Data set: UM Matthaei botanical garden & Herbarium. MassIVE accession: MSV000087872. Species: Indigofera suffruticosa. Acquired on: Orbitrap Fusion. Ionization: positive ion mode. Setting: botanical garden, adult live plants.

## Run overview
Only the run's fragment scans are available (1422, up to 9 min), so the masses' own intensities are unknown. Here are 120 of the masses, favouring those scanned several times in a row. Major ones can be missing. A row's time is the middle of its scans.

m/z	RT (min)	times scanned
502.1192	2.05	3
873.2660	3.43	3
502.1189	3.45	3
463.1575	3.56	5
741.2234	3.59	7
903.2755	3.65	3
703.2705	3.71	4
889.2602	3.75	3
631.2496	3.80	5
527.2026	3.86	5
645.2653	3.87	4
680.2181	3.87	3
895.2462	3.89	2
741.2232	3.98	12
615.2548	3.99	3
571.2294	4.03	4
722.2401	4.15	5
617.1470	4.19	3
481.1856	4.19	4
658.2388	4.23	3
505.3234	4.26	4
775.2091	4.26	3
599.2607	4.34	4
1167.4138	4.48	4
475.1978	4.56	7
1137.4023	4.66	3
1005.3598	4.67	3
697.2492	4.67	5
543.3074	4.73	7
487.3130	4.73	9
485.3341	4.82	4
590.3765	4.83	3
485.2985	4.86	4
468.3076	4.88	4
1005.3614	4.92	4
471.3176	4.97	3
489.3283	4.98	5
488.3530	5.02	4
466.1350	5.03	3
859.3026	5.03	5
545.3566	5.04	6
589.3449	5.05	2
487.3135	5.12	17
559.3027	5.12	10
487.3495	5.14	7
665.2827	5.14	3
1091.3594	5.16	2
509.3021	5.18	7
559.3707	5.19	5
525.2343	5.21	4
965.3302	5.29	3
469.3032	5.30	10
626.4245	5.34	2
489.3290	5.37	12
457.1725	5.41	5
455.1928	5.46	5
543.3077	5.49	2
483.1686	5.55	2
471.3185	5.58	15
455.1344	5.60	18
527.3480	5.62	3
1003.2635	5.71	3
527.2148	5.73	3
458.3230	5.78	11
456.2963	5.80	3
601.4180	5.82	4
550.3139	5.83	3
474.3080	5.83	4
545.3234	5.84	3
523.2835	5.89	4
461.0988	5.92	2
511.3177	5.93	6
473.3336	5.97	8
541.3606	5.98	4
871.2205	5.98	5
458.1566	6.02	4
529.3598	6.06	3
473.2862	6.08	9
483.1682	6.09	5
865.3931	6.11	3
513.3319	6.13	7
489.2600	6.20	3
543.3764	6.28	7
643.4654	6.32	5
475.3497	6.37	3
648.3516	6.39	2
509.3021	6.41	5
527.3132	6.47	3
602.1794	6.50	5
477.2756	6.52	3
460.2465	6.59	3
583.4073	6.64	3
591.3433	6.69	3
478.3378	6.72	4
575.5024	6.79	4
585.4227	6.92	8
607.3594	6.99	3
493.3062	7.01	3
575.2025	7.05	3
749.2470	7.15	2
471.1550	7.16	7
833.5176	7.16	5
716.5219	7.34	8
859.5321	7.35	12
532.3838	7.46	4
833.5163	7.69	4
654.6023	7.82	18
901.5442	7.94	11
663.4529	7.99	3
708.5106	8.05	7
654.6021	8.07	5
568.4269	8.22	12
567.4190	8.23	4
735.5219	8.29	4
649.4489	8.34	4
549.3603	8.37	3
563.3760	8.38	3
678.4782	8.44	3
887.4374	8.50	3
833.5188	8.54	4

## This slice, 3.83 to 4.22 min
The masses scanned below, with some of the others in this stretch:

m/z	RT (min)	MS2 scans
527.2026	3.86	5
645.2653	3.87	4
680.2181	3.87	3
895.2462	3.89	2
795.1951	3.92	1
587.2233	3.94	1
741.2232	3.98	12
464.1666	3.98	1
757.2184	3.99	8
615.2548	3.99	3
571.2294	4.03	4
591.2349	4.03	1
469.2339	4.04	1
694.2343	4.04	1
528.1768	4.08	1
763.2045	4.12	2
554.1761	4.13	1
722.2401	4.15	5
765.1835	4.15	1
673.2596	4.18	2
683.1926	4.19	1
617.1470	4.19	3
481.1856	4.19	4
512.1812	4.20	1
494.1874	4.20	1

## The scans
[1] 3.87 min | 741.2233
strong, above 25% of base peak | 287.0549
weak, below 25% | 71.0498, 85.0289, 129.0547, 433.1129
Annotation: Likely formula C33H40O19 ([M+H]+, ion C33H41O19+). Confidence 1.00.
Chance of each structure for C33H40O19 [M+H]+: Kaempferol-3-Glucoside-2''-Rhamnoside-7-Rhamnoside, CC1OC(Oc2cc(O)c3c(=O)c(OC4OC(CO)C(O)C(O)C4OC4OC(C)C(O)C(O)C4O)c(-c4ccc(O)cc4)oc3c2)C(O)C(O)C1O: 0.16; CC1OC(Oc2cc(O)c3c(=O)c(OC4OC(C)C(O)C(O)C4OC4OC(CO)C(O)C(O)C4O)c(-c4ccc(O)cc4)oc3c2)C(O)C(O)C1O: 0.10; CC1OC(Oc2c(-c3ccc(O)cc3)oc3cc(OC4OC(CO)C(O)C(O)C4OC4OC(C)C(O)C(O)C4O)cc(O)c3c2=O)C(O)C(O)C1O: 0.09; CC1OC(Oc2cc(O)c3c(=O)c(OC4OC(C)C(OC5OC(CO)C(O)C(O)C5O)C(O)C4O)c(-c4ccc(O)cc4)oc3c2)C(O)C(O)C1O: 0.08; not listed: 0.57
Peak formulas, by exact mass: 433.1129 C21H21O10+; 287.0549 C15H11O6+; 129.0547 C6H9O3+; 85.0289 C4H5O2+; 71.0498 C4H7O+

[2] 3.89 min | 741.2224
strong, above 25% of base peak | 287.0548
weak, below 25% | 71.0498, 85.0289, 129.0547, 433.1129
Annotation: Likely formula C33H40O19 ([M+H]+, ion C33H41O19+). Confidence 1.00.
Chance of each structure for C33H40O19 [M+H]+: Kaempferol-3-Glucoside-2''-Rhamnoside-7-Rhamnoside, CC1OC(Oc2cc(O)c3c(=O)c(OC4OC(CO)C(O)C(O)C4OC4OC(C)C(O)C(O)C4O)c(-c4ccc(O)cc4)oc3c2)C(O)C(O)C1O: 0.16; CC1OC(Oc2cc(O)c3c(=O)c(OC4OC(C)C(O)C(O)C4OC4OC(CO)C(O)C(O)C4O)c(-c4ccc(O)cc4)oc3c2)C(O)C(O)C1O: 0.10; CC1OC(Oc2c(-c3ccc(O)cc3)oc3cc(OC4OC(CO)C(O)C(O)C4OC4OC(C)C(O)C(O)C4O)cc(O)c3c2=O)C(O)C(O)C1O: 0.09; CC1OC(Oc2cc(O)c3c(=O)c(OC4OC(C)C(OC5OC(CO)C(O)C(O)C5O)C(O)C4O)c(-c4ccc(O)cc4)oc3c2)C(O)C(O)C1O: 0.08; not listed: 0.57
Peak formulas, by exact mass: 433.1129 C21H21O10+; 287.0548 C15H11O6+; 129.0547 C6H9O3+; 85.0289 C4H5O2+; 71.0498 C4H7O+

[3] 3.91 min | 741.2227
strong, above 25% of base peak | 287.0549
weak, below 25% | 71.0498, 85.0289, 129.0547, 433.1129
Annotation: Likely formula C33H40O19 ([M+H]+, ion C33H41O19+). Confidence 1.00.
Chance of each structure for C33H40O19 [M+H]+: Kaempferol-3-Glucoside-2''-Rhamnoside-7-Rhamnoside, CC1OC(Oc2cc(O)c3c(=O)c(OC4OC(CO)C(O)C(O)C4OC4OC(C)C(O)C(O)C4O)c(-c4ccc(O)cc4)oc3c2)C(O)C(O)C1O: 0.16; CC1OC(Oc2cc(O)c3c(=O)c(OC4OC(C)C(O)C(O)C4OC4OC(CO)C(O)C(O)C4O)c(-c4ccc(O)cc4)oc3c2)C(O)C(O)C1O: 0.10; CC1OC(Oc2c(-c3ccc(O)cc3)oc3cc(OC4OC(CO)C(O)C(O)C4OC4OC(C)C(O)C(O)C4O)cc(O)c3c2=O)C(O)C(O)C1O: 0.09; CC1OC(Oc2cc(O)c3c(=O)c(OC4OC(C)C(OC5OC(CO)C(O)C(O)C5O)C(O)C4O)c(-c4ccc(O)cc4)oc3c2)C(O)C(O)C1O: 0.08; not listed: 0.57
Peak formulas, by exact mass: 433.1129 C21H21O10+; 287.0549 C15H11O6+; 129.0547 C6H9O3+; 85.0289 C4H5O2+; 71.0498 C4H7O+

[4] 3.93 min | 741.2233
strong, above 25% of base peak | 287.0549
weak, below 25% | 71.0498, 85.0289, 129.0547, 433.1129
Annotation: Likely formula C33H40O19 ([M+H]+, ion C33H41O19+). Confidence 1.00. Class: Flavonoids.
Chance of each structure for C33H40O19 [M+H]+: Kaempferol-3-Glucoside-2''-Rhamnoside-7-Rhamnoside, CC1OC(Oc2cc(O)c3c(=O)c(OC4OC(CO)C(O)C(O)C4OC4OC(C)C(O)C(O)C4O)c(-c4ccc(O)cc4)oc3c2)C(O)C(O)C1O: 0.16; CC1OC(Oc2cc(O)c3c(=O)c(OC4OC(C)C(O)C(O)C4OC4OC(CO)C(O)C(O)C4O)c(-c4ccc(O)cc4)oc3c2)C(O)C(O)C1O: 0.10; CC1OC(Oc2c(-c3ccc(O)cc3)oc3cc(OC4OC(CO)C(O)C(O)C4OC4OC(C)C(O)C(O)C4O)cc(O)c3c2=O)C(O)C(O)C1O: 0.09; CC1OC(Oc2cc(O)c3c(=O)c(OC4OC(C)C(OC5OC(CO)C(O)C(O)C5O)C(O)C4O)c(-c4ccc(O)cc4)oc3c2)C(O)C(O)C1O: 0.08; not listed: 0.57
Peak formulas, by exact mass: 433.1129 C21H21O10+; 287.0549 C15H11O6+; 129.0547 C6H9O3+; 85.0289 C4H5O2+; 71.0498 C4H7O+

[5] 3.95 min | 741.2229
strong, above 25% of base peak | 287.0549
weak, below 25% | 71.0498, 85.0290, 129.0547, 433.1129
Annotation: Likely formula C33H40O19 ([M+H]+, ion C33H41O19+). Confidence 1.00. Class: Flavonoids.
Chance of each structure for C33H40O19 [M+H]+: Kaempferol-3-Glucoside-2''-Rhamnoside-7-Rhamnoside, CC1OC(Oc2cc(O)c3c(=O)c(OC4OC(CO)C(O)C(O)C4OC4OC(C)C(O)C(O)C4O)c(-c4ccc(O)cc4)oc3c2)C(O)C(O)C1O: 0.16; CC1OC(Oc2cc(O)c3c(=O)c(OC4OC(C)C(O)C(O)C4OC4OC(CO)C(O)C(O)C4O)c(-c4ccc(O)cc4)oc3c2)C(O)C(O)C1O: 0.10; CC1OC(Oc2c(-c3ccc(O)cc3)oc3cc(OC4OC(CO)C(O)C(O)C4OC4OC(C)C(O)C(O)C4O)cc(O)c3c2=O)C(O)C(O)C1O: 0.09; CC1OC(Oc2cc(O)c3c(=O)c(OC4OC(C)C(OC5OC(CO)C(O)C(O)C5O)C(O)C4O)c(-c4ccc(O)cc4)oc3c2)C(O)C(O)C1O: 0.08; not listed: 0.57
Peak formulas, by exact mass: 433.1129 C21H21O10+; 287.0549 C15H11O6+; 129.0547 C6H9O3+; 85.0290 C4H5O2+; 71.0498 C4H7O+

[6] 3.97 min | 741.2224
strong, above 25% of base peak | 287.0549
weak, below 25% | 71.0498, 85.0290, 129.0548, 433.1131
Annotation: Likely formula C33H40O19 ([M+H]+, ion C33H41O19+). Confidence 1.00.
Chance of each structure for C33H40O19 [M+H]+: Kaempferol-3-Glucoside-2''-Rhamnoside-7-Rhamnoside, CC1OC(Oc2cc(O)c3c(=O)c(OC4OC(CO)C(O)C(O)C4OC4OC(C)C(O)C(O)C4O)c(-c4ccc(O)cc4)oc3c2)C(O)C(O)C1O: 0.16; CC1OC(Oc2cc(O)c3c(=O)c(OC4OC(C)C(O)C(O)C4OC4OC(CO)C(O)C(O)C4O)c(-c4ccc(O)cc4)oc3c2)C(O)C(O)C1O: 0.10; CC1OC(Oc2c(-c3ccc(O)cc3)oc3cc(OC4OC(CO)C(O)C(O)C4OC4OC(C)C(O)C(O)C4O)cc(O)c3c2=O)C(O)C(O)C1O: 0.09; CC1OC(Oc2cc(O)c3c(=O)c(OC4OC(C)C(OC5OC(CO)C(O)C(O)C5O)C(O)C4O)c(-c4ccc(O)cc4)oc3c2)C(O)C(O)C1O: 0.08; not listed: 0.57
Peak formulas, by exact mass: 433.1131 C21H21O10+; 287.0549 C15H11O6+; 129.0548 C6H9O3+; 85.0290 C4H5O2+; 71.0498 C4H7O+

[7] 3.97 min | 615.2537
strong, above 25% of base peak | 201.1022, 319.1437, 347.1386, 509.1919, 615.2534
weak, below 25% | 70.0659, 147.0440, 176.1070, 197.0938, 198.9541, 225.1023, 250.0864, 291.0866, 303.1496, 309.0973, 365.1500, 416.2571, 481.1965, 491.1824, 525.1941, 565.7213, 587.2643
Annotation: Best ion formula, uncertain: C31H39N2O11+. Confidence 0.51.
Peak formulas, by exact mass: 615.2534 C31H39N2O11+ (precursor); 509.1919 C27H29N2O8+; 481.1965 C26H29N2O7+; 365.1500 C21H21N2O4+; 347.1386 C21H19N2O3+; 319.1437 C20H19N2O2+; 309.0973 C15H17O7+; 303.1496 C20H19N2O+; 291.0866 C15H15O6+; 250.0864 C16H12NO2+; 225.1023 C14H13N2O+; 201.1022 C12H13N2O+; 176.1070 C11H14NO+; 147.0440 C9H7O2+

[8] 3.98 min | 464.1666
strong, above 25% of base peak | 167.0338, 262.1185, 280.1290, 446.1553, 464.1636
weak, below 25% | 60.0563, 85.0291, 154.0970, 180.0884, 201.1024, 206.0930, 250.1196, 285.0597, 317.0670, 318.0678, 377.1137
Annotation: Best ion formula, uncertain: C24H27NNaO7+. Another ion of the same compound would help confirm this. Confidence 0.59.
Peak formulas, by exact mass: 464.1636 C24H27NNaO7+ (precursor); 262.1185 C13H19NaO4+•; 167.0338 C8H7O4+

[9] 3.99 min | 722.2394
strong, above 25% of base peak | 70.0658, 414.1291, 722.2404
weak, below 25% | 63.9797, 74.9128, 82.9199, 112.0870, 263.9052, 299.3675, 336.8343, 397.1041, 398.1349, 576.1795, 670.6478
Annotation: Likely formula C32H39N3O16 ([M+H]+, ion C32H40N3O16+). Confidence 0.75.
Peak formulas, by exact mass: 722.2404 C32H40N3O16+ (precursor); 414.1291 C20H20N3O7+; 398.1349 C20H20N3O6+; 397.1041 C20H17N2O7+; 112.0870 C5H10N3+; 70.0658 C4H8N+

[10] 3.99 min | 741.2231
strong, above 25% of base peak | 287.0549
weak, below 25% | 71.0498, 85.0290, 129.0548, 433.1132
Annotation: Likely formula C33H40O19 ([M+H]+, ion C33H41O19+). Confidence 1.00.
Chance of each structure for C33H40O19 [M+H]+: Kaempferol-3-Glucoside-2''-Rhamnoside-7-Rhamnoside, CC1OC(Oc2cc(O)c3c(=O)c(OC4OC(CO)C(O)C(O)C4OC4OC(C)C(O)C(O)C4O)c(-c4ccc(O)cc4)oc3c2)C(O)C(O)C1O: 0.16; CC1OC(Oc2cc(O)c3c(=O)c(OC4OC(C)C(O)C(O)C4OC4OC(CO)C(O)C(O)C4O)c(-c4ccc(O)cc4)oc3c2)C(O)C(O)C1O: 0.10; CC1OC(Oc2c(-c3ccc(O)cc3)oc3cc(OC4OC(CO)C(O)C(O)C4OC4OC(C)C(O)C(O)C4O)cc(O)c3c2=O)C(O)C(O)C1O: 0.09; CC1OC(Oc2cc(O)c3c(=O)c(OC4OC(C)C(OC5OC(CO)C(O)C(O)C5O)C(O)C4O)c(-c4ccc(O)cc4)oc3c2)C(O)C(O)C1O: 0.08; not listed: 0.57
Peak formulas, by exact mass: 433.1132 C21H21O10+; 287.0549 C15H11O6+; 129.0548 C6H9O3+; 85.0290 C4H5O2+; 71.0498 C4H7O+

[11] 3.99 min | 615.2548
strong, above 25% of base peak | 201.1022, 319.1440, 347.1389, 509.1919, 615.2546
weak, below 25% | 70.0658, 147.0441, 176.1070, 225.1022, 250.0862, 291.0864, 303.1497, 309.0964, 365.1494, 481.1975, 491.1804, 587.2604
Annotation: Best ion formula, uncertain: C31H39N2O11+. Confidence 0.51.
Peak formulas, by exact mass: 615.2546 C31H39N2O11+ (precursor); 509.1919 C27H29N2O8+; 491.1804 C24H29NO10+•; 481.1975 C26H29N2O7+; 365.1494 C21H21N2O4+; 347.1389 C21H19N2O3+; 319.1440 C20H19N2O2+; 309.0964 C15H17O7+; 303.1497 C20H19N2O+; 291.0864 C15H15O6+; 250.0862 C16H12NO2+; 225.1022 C14H13N2O+; 201.1022 C12H13N2O+; 176.1070 C11H14NO+; 147.0441 C9H7O2+; 70.0658 C4H8N+

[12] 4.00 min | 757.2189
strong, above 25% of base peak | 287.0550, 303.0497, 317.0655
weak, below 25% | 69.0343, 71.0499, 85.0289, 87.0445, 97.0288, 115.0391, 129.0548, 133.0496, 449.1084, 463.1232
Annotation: Composition C33H41O20+; not identified further. Confidence 1.00.
Peak formulas, by exact mass: 463.1232 C22H23O11+; 449.1084 C21H21O11+; 317.0655 C16H13O7+; 303.0497 C15H11O7+; 287.0550 C15H11O6+; 133.0496 C5H9O4+; 129.0548 C6H9O3+; 97.0288 C5H5O2+; 87.0445 C4H7O2+; 85.0289 C4H5O2+; 71.0499 C4H7O+

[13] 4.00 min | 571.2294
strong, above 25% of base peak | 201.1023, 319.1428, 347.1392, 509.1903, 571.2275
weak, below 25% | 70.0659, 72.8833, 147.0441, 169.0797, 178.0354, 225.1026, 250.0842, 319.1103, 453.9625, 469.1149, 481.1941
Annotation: Tentative formulas, best first: C29H35N2O10+ 0.12. Fragments with one fitting formula: 70.0659 C4H8N+.

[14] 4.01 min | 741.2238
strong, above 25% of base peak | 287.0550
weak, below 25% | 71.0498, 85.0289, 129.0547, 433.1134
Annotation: Likely formula C33H40O19 ([M+H]+, ion C33H41O19+). Confidence 1.00.
Chance of each structure for C33H40O19 [M+H]+: Kaempferol-3-Glucoside-2''-Rhamnoside-7-Rhamnoside, CC1OC(Oc2cc(O)c3c(=O)c(OC4OC(CO)C(O)C(O)C4OC4OC(C)C(O)C(O)C4O)c(-c4ccc(O)cc4)oc3c2)C(O)C(O)C1O: 0.16; CC1OC(Oc2cc(O)c3c(=O)c(OC4OC(C)C(O)C(O)C4OC4OC(CO)C(O)C(O)C4O)c(-c4ccc(O)cc4)oc3c2)C(O)C(O)C1O: 0.10; CC1OC(Oc2c(-c3ccc(O)cc3)oc3cc(OC4OC(CO)C(O)C(O)C4OC4OC(C)C(O)C(O)C4O)cc(O)c3c2=O)C(O)C(O)C1O: 0.09; CC1OC(Oc2cc(O)c3c(=O)c(OC4OC(C)C(OC5OC(CO)C(O)C(O)C5O)C(O)C4O)c(-c4ccc(O)cc4)oc3c2)C(O)C(O)C1O: 0.08; not listed: 0.57
Peak formulas, by exact mass: 433.1134 C21H21O10+; 287.0550 C15H11O6+; 129.0547 C6H9O3+; 85.0289 C4H5O2+; 71.0498 C4H7O+

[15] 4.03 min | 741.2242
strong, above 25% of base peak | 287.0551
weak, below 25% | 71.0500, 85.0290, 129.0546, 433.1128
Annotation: Likely formula C33H40O19 ([M+H]+, ion C33H41O19+). Confidence 1.00.
Chance of each structure for C33H40O19 [M+H]+: Kaempferol-3-Glucoside-2''-Rhamnoside-7-Rhamnoside, CC1OC(Oc2cc(O)c3c(=O)c(OC4OC(CO)C(O)C(O)C4OC4OC(C)C(O)C(O)C4O)c(-c4ccc(O)cc4)oc3c2)C(O)C(O)C1O: 0.16; CC1OC(Oc2cc(O)c3c(=O)c(OC4OC(C)C(O)C(O)C4OC4OC(CO)C(O)C(O)C4O)c(-c4ccc(O)cc4)oc3c2)C(O)C(O)C1O: 0.10; CC1OC(Oc2c(-c3ccc(O)cc3)oc3cc(OC4OC(CO)C(O)C(O)C4OC4OC(C)C(O)C(O)C4O)cc(O)c3c2=O)C(O)C(O)C1O: 0.09; CC1OC(Oc2cc(O)c3c(=O)c(OC4OC(C)C(OC5OC(CO)C(O)C(O)C5O)C(O)C4O)c(-c4ccc(O)cc4)oc3c2)C(O)C(O)C1O: 0.08; not listed: 0.57
Peak formulas, by exact mass: 433.1128 C21H21O10+; 287.0551 C15H11O6+; 129.0546 C6H9O3+; 85.0290 C4H5O2+; 71.0500 C4H7O+

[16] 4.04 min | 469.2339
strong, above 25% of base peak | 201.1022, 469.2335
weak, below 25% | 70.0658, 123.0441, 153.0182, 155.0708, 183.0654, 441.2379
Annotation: Tentative formulas, best first: C26H33N2O6+ 0.54. If right, neutral C26H32N2O6, [M+H]+. Under C26H33N2O6+: assigned product ions: 201.1022 C12H13N2O+, 183.0654 C9H11O4+, 155.0708 C8H11O3+, 70.0658 C4H8N+.

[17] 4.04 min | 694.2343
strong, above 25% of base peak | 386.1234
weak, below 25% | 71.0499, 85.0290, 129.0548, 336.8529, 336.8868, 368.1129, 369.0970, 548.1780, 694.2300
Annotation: Likely formula C32H39NO16 ([M+H]+, ion C32H40NO16+). Confidence 0.95.
Peak formulas, by exact mass: 694.2300 C32H40NO16+ (precursor); 548.1780 C26H30NO12+; 386.1234 C20H20NO7+; 369.0970 C20H17O7+; 368.1129 C20H18NO6+; 85.0290 C4H5O2+; 71.0499 C4H7O+

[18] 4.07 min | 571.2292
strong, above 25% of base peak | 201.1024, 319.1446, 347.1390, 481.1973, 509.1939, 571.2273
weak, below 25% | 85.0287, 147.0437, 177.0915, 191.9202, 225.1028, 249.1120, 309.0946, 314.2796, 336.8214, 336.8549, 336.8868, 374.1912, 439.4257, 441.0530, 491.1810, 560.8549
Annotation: Tentative formulas, best first: C29H35N2O10+ 0.13. Fragments with one fitting formula: 85.0287 C4H5O2+.

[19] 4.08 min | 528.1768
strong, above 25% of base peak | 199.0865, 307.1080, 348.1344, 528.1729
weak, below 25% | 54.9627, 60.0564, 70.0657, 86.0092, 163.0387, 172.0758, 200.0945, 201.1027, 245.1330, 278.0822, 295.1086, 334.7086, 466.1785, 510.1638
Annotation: Tentative formulas, best first: C29H26N3O7+ 0.20.

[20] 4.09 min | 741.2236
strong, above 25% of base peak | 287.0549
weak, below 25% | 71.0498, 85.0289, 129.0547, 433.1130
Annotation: Likely formula C33H40O19 ([M+H]+, ion C33H41O19+). Confidence 1.00.
Chance of each structure for C33H40O19 [M+H]+: Kaempferol-3-Glucoside-2''-Rhamnoside-7-Rhamnoside, CC1OC(Oc2cc(O)c3c(=O)c(OC4OC(CO)C(O)C(O)C4OC4OC(C)C(O)C(O)C4O)c(-c4ccc(O)cc4)oc3c2)C(O)C(O)C1O: 0.16; CC1OC(Oc2cc(O)c3c(=O)c(OC4OC(C)C(O)C(O)C4OC4OC(CO)C(O)C(O)C4O)c(-c4ccc(O)cc4)oc3c2)C(O)C(O)C1O: 0.10; CC1OC(Oc2c(-c3ccc(O)cc3)oc3cc(OC4OC(CO)C(O)C(O)C4OC4OC(C)C(O)C(O)C4O)cc(O)c3c2=O)C(O)C(O)C1O: 0.09; CC1OC(Oc2cc(O)c3c(=O)c(OC4OC(C)C(OC5OC(CO)C(O)C(O)C5O)C(O)C4O)c(-c4ccc(O)cc4)oc3c2)C(O)C(O)C1O: 0.08; not listed: 0.57
Peak formulas, by exact mass: 433.1130 C21H21O10+; 287.0549 C15H11O6+; 129.0547 C6H9O3+; 85.0289 C4H5O2+; 71.0498 C4H7O+

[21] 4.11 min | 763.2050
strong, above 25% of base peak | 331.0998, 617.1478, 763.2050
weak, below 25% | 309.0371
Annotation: [M+Na]+ of C33H40O19; a weak lead is CC1OC(Oc2c(-c3ccc(O)cc3)oc3cc(OC4OC(CO)C(O)C(O)C4OC4OC(C)C(O)C(O)C4O)cc(O)c3c2=O)C(O)C(O)C1O or something close to it. Confidence 0.52.
Chance of each structure for C33H40O19 [M+Na]+: CC1OC(Oc2c(-c3ccc(O)cc3)oc3cc(OC4OC(CO)C(O)C(O)C4OC4OC(C)C(O)C(O)C4O)cc(O)c3c2=O)C(O)C(O)C1O: 0.29; Kaempferol-3-Glucoside-2''-Rhamnoside-7-Rhamnoside, CC1OC(Oc2cc(O)c3c(=O)c(OC4OC(CO)C(O)C(O)C4OC4OC(C)C(O)C(O)C4O)c(-c4ccc(O)cc4)oc3c2)C(O)C(O)C1O: 0.23; Kaempferol-3-O-robinoside-7-O-rhamnoside, CC1OC(OCC2OC(Oc3c(-c4ccc(O)cc4)oc4cc(OC5OC(C)C(O)C(O)C5O)cc(O)c4c3=O)C(O)C(O)C2O)C(O)C(O)C1O: 0.19; not listed: 0.29
Peak formulas, by exact mass: 763.2050 C33H40NaO19+ (precursor); 617.1478 C27H30NaO15+; 331.0998 C12H20NaO9+; 309.0371 C15H10NaO6+

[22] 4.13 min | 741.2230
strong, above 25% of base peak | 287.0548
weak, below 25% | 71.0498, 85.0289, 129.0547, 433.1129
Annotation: Likely formula C33H40O19 ([M+H]+, ion C33H41O19+). Confidence 1.00.
Chance of each structure for C33H40O19 [M+H]+: Kaempferol-3-Glucoside-2''-Rhamnoside-7-Rhamnoside, CC1OC(Oc2cc(O)c3c(=O)c(OC4OC(CO)C(O)C(O)C4OC4OC(C)C(O)C(O)C4O)c(-c4ccc(O)cc4)oc3c2)C(O)C(O)C1O: 0.16; CC1OC(Oc2cc(O)c3c(=O)c(OC4OC(C)C(O)C(O)C4OC4OC(CO)C(O)C(O)C4O)c(-c4ccc(O)cc4)oc3c2)C(O)C(O)C1O: 0.10; CC1OC(Oc2c(-c3ccc(O)cc3)oc3cc(OC4OC(CO)C(O)C(O)C4OC4OC(C)C(O)C(O)C4O)cc(O)c3c2=O)C(O)C(O)C1O: 0.09; CC1OC(Oc2cc(O)c3c(=O)c(OC4OC(C)C(OC5OC(CO)C(O)C(O)C5O)C(O)C4O)c(-c4ccc(O)cc4)oc3c2)C(O)C(O)C1O: 0.08; not listed: 0.57
Peak formulas, by exact mass: 433.1129 C21H21O10+; 287.0548 C15H11O6+; 129.0547 C6H9O3+; 85.0289 C4H5O2+; 71.0498 C4H7O+

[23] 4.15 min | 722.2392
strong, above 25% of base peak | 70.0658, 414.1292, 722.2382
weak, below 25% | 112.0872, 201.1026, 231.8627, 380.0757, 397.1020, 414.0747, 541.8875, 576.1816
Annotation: Likely formula C32H39N3O16 ([M+H]+, ion C32H40N3O16+). Confidence 0.77. Class: Flavonoids.
Peak formulas, by exact mass: 722.2382 C32H40N3O16+ (precursor); 576.1816 C26H30N3O12+; 414.1292 C20H20N3O7+; 380.0757 C20H14NO7+; 201.1026 C12H13N2O+; 112.0872 C5H10N3+; 70.0658 C4H8N+

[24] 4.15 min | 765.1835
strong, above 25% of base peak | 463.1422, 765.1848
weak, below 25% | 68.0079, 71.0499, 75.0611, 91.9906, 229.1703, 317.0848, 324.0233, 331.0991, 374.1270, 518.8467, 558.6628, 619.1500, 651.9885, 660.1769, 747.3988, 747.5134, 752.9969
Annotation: [M+Na]+ of C32H38O20: quercetin 3-(2G-xylosylrutinoside), CC1OC(OCC2OC(Oc3c(-c4ccc(O)c(O)c4)oc4cc(O)cc(O)c4c3=O)C(OC3OCC(O)C(O)C3O)C(O)C2O)C(O)C(O)C1O, or an isomer much like it. Confidence 0.93.
Chance of each structure for C32H38O20 [M+Na]+: quercetin 3-(2G-xylosylrutinoside), CC1OC(OCC2OC(Oc3c(-c4ccc(O)c(O)c4)oc4cc(O)cc(O)c4c3=O)C(OC3OCC(O)C(O)C3O)C(O)C2O)C(O)C(O)C1O: 0.08; CC1OC(OCC2OC(Oc3c(-c4ccc(O)c(O)c4)oc4cc(O)cc(O)c4c3=O)C(OC3OCC(O)(CO)C3O)C(O)C2O)C(O)C(O)C1O: 0.07; Helicianeoide B, CC1OC(Oc2c(-c3ccc(O)c(O)c3)oc3cc(O)cc(O)c3c2=O)C(OC2OC(COC3OCC(O)C(O)C3O)C(O)C(O)C2O)C(O)C1O: 0.04; CC1OC(OCC2OC(Oc3c(-c4ccc(O)c(O)c4)oc4cc(O)cc(O)c4c3=O)C(O)C(OC3OCC(O)C(O)C3O)C2O)C(O)C(O)C1O: 0.03; not listed: 0.78
Peak formulas, by exact mass: 765.1848 C32H38NaO20+ (precursor); 463.1422 C17H28NaO13+; 331.0991 C12H20NaO9+; 317.0848 C11H18NaO9+

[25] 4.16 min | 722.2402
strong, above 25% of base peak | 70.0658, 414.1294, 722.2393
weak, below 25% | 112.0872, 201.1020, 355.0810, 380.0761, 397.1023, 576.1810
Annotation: Likely formula C32H39N3O16 ([M+H]+, ion C32H40N3O16+). Confidence 0.77. Class: Flavonoids.
Peak formulas, by exact mass: 722.2393 C32H40N3O16+ (precursor); 576.1810 C26H30N3O12+; 414.1294 C20H20N3O7+; 380.0761 C20H14NO7+; 112.0872 C5H10N3+; 70.0658 C4H8N+

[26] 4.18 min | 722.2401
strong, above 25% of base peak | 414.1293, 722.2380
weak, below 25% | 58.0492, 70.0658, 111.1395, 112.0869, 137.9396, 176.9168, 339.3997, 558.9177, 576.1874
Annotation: Likely formula C32H39N3O16 ([M+H]+, ion C32H40N3O16+). Confidence 0.75.
Peak formulas, by exact mass: 722.2380 C32H40N3O16+ (precursor); 576.1874 C31H30NO10+; 414.1293 C20H20N3O7+; 112.0869 C5H10N3+; 70.0658 C4H8N+

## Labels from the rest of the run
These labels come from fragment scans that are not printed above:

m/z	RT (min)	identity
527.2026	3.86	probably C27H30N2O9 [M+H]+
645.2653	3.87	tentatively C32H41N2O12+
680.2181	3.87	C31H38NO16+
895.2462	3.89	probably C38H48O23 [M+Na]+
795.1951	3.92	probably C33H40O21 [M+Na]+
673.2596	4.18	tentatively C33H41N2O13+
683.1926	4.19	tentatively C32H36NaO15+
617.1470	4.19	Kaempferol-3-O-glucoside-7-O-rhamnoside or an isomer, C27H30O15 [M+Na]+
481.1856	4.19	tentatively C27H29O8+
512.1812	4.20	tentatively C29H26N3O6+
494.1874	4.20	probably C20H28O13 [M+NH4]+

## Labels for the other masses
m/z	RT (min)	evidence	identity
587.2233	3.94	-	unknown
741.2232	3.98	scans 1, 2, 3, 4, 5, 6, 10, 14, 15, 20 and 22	probably C33H40O19 [M+H]+
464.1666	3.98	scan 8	tentatively C24H27NNaO7+
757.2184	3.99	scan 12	C33H41O20+
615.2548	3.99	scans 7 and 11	tentatively C31H39N2O11+
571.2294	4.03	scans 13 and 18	unknown
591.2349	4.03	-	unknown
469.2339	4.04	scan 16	unknown
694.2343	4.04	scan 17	probably C32H39NO16 [M+H]+
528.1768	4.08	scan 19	unknown
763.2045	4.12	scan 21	tentatively CC1OC(Oc2c(-c3ccc(O)cc3)oc3cc(OC4OC(CO)C(O)C(O)C4OC4OC(C)C(O)C(O)C4O)cc(O)c3c2=O)C(O)C(O)C1O or an isomer, C33H40O19 [M+Na]+
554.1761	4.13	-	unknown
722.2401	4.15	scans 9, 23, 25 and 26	probably C32H39N3O16 [M+H]+
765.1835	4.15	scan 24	quercetin 3-(2G-xylosylrutinoside) or an isomer, C32H38O20 [M+Na]+